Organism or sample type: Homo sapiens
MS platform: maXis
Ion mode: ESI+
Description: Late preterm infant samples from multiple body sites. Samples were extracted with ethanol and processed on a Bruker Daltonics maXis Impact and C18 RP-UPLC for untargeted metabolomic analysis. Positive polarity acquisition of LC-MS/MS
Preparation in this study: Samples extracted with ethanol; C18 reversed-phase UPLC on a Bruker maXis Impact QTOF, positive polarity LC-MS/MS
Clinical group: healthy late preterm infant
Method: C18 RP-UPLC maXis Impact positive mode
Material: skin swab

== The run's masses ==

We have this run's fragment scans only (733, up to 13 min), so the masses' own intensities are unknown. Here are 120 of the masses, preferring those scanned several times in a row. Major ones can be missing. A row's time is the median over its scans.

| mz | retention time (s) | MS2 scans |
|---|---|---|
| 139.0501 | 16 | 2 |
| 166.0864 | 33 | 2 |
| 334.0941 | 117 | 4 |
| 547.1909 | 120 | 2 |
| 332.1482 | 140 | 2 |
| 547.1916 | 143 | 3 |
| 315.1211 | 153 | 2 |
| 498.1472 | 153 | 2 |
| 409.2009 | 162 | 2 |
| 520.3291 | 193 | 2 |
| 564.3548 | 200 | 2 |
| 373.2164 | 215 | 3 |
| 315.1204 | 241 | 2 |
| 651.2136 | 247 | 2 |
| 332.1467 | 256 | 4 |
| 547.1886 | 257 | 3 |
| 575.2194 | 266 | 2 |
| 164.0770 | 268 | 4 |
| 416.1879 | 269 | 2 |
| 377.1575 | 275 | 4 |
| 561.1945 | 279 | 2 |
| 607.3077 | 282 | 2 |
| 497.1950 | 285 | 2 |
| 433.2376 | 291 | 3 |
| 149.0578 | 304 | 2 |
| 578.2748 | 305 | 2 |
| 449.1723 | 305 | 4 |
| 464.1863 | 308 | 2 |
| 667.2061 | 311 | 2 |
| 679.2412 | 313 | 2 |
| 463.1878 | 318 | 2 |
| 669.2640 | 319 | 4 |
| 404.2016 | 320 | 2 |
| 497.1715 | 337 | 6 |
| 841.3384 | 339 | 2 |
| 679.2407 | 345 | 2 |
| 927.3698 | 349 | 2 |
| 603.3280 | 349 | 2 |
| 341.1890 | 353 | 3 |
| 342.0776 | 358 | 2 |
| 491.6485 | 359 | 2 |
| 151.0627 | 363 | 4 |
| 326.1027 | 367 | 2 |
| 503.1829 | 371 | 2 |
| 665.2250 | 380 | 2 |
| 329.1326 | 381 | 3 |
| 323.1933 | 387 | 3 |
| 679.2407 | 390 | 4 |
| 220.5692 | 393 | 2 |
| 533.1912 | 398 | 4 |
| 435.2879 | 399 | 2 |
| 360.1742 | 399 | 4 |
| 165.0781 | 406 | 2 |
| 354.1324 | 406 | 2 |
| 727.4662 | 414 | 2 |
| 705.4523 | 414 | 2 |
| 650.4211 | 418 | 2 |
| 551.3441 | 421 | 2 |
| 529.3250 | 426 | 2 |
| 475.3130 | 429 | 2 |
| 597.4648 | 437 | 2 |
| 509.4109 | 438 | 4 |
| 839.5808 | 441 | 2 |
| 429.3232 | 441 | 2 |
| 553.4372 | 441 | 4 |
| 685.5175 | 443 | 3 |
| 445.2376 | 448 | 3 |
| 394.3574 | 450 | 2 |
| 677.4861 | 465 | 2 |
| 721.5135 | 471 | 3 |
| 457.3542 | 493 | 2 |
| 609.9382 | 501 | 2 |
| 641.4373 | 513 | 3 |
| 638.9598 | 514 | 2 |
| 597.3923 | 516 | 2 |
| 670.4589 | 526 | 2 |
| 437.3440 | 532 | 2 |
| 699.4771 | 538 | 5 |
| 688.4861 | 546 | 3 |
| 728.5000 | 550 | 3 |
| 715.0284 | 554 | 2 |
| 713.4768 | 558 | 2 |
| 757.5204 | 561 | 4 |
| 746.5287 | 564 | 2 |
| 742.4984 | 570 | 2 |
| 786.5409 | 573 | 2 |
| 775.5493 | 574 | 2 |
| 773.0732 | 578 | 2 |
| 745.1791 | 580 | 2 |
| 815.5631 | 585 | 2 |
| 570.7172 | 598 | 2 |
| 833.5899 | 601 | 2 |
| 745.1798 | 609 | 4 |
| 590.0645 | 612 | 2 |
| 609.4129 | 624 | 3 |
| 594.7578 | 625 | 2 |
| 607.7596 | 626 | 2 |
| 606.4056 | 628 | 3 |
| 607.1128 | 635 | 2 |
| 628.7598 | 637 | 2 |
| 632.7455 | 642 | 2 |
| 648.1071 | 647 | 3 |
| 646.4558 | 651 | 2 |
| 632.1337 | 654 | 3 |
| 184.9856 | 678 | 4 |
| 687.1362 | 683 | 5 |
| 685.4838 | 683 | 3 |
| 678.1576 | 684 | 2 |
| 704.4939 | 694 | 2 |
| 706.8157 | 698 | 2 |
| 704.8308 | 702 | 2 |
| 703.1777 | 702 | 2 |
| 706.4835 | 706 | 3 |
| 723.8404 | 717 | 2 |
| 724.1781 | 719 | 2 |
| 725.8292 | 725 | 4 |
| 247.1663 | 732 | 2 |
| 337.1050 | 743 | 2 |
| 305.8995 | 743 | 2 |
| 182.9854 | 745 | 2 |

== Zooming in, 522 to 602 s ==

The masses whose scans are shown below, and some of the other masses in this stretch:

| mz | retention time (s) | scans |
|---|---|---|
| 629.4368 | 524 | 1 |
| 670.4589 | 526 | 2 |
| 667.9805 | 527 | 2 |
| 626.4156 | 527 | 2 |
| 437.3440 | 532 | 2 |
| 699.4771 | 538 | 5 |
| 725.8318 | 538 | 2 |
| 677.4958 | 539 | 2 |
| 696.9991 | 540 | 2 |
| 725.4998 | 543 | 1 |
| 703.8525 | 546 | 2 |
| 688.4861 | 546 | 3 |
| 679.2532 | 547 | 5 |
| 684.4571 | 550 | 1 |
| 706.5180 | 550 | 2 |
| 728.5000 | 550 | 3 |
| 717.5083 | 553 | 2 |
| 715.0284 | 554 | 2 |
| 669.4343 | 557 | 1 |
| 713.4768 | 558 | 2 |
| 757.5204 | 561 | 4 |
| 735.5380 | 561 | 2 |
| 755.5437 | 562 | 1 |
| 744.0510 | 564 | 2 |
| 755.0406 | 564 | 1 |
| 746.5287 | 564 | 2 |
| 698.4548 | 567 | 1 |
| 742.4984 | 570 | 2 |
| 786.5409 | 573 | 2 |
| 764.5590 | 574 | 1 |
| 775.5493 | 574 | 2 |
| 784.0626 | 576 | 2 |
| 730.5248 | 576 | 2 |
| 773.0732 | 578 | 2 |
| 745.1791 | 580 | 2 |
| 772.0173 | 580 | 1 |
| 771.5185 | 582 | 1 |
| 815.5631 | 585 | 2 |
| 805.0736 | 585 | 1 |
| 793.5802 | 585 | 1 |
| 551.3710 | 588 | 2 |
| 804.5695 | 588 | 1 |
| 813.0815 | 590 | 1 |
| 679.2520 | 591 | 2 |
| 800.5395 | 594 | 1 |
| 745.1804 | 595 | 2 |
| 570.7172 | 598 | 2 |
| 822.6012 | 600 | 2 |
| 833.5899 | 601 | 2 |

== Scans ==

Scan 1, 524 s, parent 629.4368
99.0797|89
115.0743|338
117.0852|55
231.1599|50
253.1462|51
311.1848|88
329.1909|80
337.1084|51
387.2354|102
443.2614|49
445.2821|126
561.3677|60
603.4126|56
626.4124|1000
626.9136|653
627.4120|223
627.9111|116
Best ion formula, uncertain: C36H62NaO7+. This scan alone may not settle the call.

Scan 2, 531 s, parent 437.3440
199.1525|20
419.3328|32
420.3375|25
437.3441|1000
Composition C30H45O2+; not identified further. Estimated probability 0.96.
Annotated peaks: 419.3328 = C30H43O+ loss of H2O; 437.3441 = C30H45O2+ precursor

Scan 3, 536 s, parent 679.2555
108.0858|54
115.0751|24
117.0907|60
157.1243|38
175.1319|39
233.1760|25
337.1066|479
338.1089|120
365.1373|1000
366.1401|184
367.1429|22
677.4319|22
Formula candidates: C33H43O15+, score 0.19; C40H39O10+, score 0.10. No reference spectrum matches.

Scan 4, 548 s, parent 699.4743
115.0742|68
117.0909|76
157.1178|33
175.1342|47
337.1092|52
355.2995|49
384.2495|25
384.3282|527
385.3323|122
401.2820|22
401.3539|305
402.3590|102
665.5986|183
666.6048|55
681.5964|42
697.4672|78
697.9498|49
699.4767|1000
Tentatively the lipid PC 30:4 (C38H68NO8P, [M+H]+). What was isolated is the M+1 isotope of that ion. Estimated probability 0.60.

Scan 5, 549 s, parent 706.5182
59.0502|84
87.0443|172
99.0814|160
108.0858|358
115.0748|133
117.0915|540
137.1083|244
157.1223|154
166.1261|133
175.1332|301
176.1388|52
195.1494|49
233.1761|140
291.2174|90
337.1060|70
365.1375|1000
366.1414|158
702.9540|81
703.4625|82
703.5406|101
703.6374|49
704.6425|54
Best ion formula, uncertain: C41H73NO6P+. Another ion of the same compound would help confirm this.

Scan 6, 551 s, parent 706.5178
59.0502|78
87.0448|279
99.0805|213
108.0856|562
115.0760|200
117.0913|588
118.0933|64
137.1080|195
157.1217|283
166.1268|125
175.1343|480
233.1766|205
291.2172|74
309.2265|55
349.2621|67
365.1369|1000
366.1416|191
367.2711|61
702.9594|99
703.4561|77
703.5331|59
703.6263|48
Best ion formula, uncertain: C41H73NO6P+. Another ion of the same compound would help confirm this. Estimated probability 0.76.
Annotated peaks: 59.0502 = C3H7O+; 87.0448 = C4H7O2+; 99.0805 = C6H11O+; 115.0760 = C6H11O2+; 117.0913 = C6H13O2+; 157.1217 = C9H17O2+; 175.1343 = C9H19O3+

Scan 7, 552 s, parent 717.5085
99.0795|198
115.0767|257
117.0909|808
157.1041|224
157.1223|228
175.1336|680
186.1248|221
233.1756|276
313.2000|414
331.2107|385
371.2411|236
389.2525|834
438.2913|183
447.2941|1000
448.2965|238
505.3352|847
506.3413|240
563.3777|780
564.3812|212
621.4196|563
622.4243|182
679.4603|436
Formula candidates: C46H69O6+, score 0.13. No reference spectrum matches.

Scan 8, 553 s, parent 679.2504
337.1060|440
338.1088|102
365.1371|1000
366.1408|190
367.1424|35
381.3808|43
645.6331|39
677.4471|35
Formula candidates: C40H39O10+, score 0.15; C29H43O18+, score 0.13. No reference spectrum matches.

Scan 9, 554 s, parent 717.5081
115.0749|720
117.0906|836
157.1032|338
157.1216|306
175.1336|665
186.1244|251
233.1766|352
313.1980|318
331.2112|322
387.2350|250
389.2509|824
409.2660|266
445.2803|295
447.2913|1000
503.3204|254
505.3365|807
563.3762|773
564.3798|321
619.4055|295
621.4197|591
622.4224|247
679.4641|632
Formula candidates: C39H74O9P+, score 0.34. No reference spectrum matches.

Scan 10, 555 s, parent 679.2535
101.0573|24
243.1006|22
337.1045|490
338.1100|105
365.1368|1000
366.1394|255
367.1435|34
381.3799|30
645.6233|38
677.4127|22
Formula candidates: C40H39O10+, score 0.35. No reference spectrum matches.

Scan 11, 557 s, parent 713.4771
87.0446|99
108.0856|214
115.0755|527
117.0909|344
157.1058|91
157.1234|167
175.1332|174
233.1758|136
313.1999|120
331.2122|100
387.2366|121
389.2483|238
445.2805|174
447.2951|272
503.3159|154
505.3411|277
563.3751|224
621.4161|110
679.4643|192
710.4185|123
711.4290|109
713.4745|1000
Low-mass fragments fit 87.0446 C4H7O2+. Formula candidates: C39H70O9P+, score 0.11. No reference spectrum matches.

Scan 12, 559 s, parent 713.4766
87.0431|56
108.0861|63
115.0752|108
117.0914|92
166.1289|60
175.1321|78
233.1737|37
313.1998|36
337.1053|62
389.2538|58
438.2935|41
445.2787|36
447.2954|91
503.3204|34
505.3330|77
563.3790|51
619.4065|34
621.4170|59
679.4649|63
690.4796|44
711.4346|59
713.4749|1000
Low-mass fragments fit 87.0431 C4H7O2+. No confident formula. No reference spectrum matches.

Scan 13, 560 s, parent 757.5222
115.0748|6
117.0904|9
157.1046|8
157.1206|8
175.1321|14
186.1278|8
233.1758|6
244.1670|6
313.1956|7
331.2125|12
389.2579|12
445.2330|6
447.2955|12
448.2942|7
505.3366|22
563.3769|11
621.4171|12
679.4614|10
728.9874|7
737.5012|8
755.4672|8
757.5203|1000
Best ion formula, uncertain: C42H75N2NaO6P+. Another ion of the same compound would help confirm this. Estimated probability 0.81.
Annotated peaks: 115.0748 = C6H11O2+; 117.0904 = C6H13O2+; 175.1321 = C9H19O3+; 244.1670 = C14H23NNaO+; 757.5203 = C42H75N2NaO6P+ precursor

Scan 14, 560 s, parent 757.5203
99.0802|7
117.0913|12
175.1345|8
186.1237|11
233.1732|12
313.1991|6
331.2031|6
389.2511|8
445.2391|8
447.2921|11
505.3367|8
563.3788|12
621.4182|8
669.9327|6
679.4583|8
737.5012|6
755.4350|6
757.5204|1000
Best ion formula, uncertain: C42H75N2NaO6P+. Another ion of the same compound would help confirm this. Estimated probability 0.78.
Annotated peaks: 99.0802 = C6H11O+; 117.0913 = C6H13O2+; 186.1237 = C11H17NNa+; 757.5204 = C42H75N2NaO6P+ precursor

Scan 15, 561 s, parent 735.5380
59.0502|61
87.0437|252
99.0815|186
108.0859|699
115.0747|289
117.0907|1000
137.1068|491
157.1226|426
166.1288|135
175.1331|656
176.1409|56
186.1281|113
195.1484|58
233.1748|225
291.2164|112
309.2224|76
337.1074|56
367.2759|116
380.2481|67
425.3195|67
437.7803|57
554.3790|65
Best ion formula, uncertain: C42H76N2O6P+. This scan alone may not settle the call. Estimated probability 0.79.
Annotated peaks: 59.0502 = C3H7O+; 87.0437 = C4H7O2+; 99.0815 = C6H11O+; 115.0747 = C6H11O2+; 117.0907 = C6H13O2+; 137.1068 = C8H13N2+; 157.1226 = C9H17O2+; 175.1331 = C9H19O3+; 186.1281 = C13H16N+; 195.1484 = C11H19N2O+

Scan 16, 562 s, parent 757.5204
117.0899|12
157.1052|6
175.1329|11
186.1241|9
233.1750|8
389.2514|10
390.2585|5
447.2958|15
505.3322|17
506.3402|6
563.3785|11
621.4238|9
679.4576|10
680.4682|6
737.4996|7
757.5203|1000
Best ion formula, uncertain: C42H75N2NaO6P+. Another ion of the same compound would help confirm this. Estimated probability 0.79.
Annotated peaks: 117.0899 = C6H13O2+; 175.1329 = C9H19O3+; 186.1241 = C11H17NNa+; 757.5203 = C42H75N2NaO6P+ precursor

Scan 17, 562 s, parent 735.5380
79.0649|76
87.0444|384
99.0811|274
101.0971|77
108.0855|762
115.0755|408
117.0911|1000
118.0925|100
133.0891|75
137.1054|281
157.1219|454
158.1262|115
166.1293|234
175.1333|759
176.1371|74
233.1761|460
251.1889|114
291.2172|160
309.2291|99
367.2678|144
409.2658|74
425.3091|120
Best ion formula, uncertain: C42H76N2O6P+. This scan alone may not settle the call. Estimated probability 0.78.
Annotated peaks: 87.0444 = C4H7O2+; 99.0811 = C6H11O+; 101.0971 = C6H13O+; 115.0755 = C6H11O2+; 117.0911 = C6H13O2+; 157.1219 = C9H17O2+; 175.1333 = C9H19O3+; 367.2678 = C25H35O2+; 425.3091 = C28H41O3+

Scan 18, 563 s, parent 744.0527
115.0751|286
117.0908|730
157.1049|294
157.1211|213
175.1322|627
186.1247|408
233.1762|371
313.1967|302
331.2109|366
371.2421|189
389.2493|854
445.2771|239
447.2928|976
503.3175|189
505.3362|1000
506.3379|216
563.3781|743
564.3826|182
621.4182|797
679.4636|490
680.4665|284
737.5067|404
No confident formula. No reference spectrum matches.

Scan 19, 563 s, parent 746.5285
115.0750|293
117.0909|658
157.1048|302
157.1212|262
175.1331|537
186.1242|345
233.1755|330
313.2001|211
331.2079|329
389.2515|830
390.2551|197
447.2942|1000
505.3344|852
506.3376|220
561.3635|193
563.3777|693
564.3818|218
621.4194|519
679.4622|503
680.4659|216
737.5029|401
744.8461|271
Formula candidates: C40H77NO9P+, score 0.08. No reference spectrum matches.

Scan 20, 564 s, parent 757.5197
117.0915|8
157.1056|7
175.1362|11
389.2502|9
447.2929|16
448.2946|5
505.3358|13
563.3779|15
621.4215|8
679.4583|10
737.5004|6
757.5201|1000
Best ion formula, uncertain: C42H75N2NaO6P+. Another ion of the same compound would help confirm this. Estimated probability 0.80.
Annotated peaks: 117.0915 = C6H13O2+; 757.5201 = C42H75N2NaO6P+ precursor

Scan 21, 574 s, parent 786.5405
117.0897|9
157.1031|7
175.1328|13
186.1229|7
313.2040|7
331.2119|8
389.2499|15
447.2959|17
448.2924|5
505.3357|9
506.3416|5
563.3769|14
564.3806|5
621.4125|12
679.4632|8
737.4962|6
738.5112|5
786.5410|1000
Best ion formula, uncertain: C44H78NNaO7P+. Another ion of the same compound would help confirm this. Estimated probability 0.79.
Annotated peaks: 117.0897 = C6H13O2+; 157.1031 = C12H13+; 175.1328 = C9H19O3+; 448.2924 = C24H44NNaO3P+; 786.5410 = C44H78NNaO7P+ precursor

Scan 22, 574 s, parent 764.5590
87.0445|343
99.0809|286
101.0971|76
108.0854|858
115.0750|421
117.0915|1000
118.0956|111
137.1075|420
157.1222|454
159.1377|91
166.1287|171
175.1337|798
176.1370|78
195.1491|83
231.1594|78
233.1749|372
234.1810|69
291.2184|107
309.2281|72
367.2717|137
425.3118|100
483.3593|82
Best ion formula, uncertain: C44H79NO7P+. This scan alone may not settle the call. Estimated probability 0.69.
Annotated peaks: 87.0445 = C4H7O2+; 99.0809 = C6H11O+; 101.0971 = C6H13O+; 115.0750 = C6H11O2+; 117.0915 = C6H13O2+; 157.1222 = C9H17O2+; 159.1377 = C9H19O2+; 175.1337 = C9H19O3+; 231.1594 = C12H23O4+; 233.1749 = C12H25O4+; 483.3593 = C28H52O4P+

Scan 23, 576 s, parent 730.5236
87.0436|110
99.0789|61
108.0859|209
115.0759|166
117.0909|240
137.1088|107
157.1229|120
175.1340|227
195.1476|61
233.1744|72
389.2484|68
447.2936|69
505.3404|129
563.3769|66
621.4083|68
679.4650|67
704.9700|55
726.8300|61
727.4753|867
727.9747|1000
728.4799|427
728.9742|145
Low-mass fragments fit 137.1088 C8H13N2+, 87.0436 C4H7O2+. No confident formula. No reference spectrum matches.

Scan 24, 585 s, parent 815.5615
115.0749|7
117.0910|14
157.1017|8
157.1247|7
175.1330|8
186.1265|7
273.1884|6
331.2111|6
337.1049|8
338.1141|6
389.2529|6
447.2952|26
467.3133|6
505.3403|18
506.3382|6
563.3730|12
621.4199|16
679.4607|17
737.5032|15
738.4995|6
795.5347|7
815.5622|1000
Best ion formula, uncertain: C46H81NaO8P+. Another ion of the same compound would help confirm this. Estimated probability 0.55.
Annotated peaks: 115.0749 = C6H11O2+; 117.0910 = C6H13O2+; 157.1017 = C12H13+; 175.1330 = C9H19O3+; 273.1884 = C18H25O2+; 815.5622 = C46H81NaO8P+ precursor

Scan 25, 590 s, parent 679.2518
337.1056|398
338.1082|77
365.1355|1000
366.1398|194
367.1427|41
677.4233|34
Formula candidates: C40H39O10+, score 0.11. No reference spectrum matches.

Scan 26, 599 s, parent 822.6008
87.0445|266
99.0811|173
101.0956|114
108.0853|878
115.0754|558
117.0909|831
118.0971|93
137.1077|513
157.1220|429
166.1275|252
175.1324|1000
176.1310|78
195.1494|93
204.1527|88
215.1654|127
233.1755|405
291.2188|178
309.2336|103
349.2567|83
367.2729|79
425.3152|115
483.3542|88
Low-mass fragments fit 87.0445 C4H7O2+. No confident formula. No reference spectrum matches.

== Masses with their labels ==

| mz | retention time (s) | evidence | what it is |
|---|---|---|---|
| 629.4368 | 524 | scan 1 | tentatively C36H62NaO7+ |
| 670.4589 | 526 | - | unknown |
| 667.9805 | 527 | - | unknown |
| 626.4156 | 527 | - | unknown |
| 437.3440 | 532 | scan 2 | C30H45O2+ |
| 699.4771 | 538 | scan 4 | perhaps an isotope peak of C38H69NO8P+ |
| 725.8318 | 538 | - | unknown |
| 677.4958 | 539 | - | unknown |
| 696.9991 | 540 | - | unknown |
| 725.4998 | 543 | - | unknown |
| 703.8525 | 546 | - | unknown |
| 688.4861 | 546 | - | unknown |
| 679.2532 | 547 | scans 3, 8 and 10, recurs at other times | unknown (perhaps background, or a peak's tail) |
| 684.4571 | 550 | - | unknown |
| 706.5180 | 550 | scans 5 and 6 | tentatively C41H73NO6P+ |
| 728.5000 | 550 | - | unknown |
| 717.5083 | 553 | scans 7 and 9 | unknown |
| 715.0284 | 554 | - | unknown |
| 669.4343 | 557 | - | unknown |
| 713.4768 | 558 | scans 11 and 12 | unknown |
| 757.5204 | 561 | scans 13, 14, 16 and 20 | tentatively C42H75N2NaO6P+ |
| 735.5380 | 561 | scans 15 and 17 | tentatively C42H76N2O6P+ |
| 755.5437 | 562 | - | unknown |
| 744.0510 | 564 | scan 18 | unknown |
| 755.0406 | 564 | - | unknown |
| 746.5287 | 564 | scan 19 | unknown |
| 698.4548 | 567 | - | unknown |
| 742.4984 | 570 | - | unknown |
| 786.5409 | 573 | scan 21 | tentatively C44H78NNaO7P+ |
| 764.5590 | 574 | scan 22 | tentatively C44H79NO7P+ |
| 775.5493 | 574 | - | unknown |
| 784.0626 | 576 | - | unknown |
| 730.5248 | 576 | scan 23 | unknown |
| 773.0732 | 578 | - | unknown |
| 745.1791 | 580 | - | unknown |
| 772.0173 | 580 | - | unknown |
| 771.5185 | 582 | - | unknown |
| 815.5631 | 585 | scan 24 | tentatively C46H81NaO8P+ |
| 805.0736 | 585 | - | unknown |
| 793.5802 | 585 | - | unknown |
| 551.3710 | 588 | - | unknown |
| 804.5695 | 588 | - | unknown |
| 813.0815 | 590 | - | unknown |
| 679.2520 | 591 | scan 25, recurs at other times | unknown (perhaps background, or a peak's tail) |
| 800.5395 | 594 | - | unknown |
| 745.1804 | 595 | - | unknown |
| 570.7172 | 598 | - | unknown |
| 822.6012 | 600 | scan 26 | unknown |
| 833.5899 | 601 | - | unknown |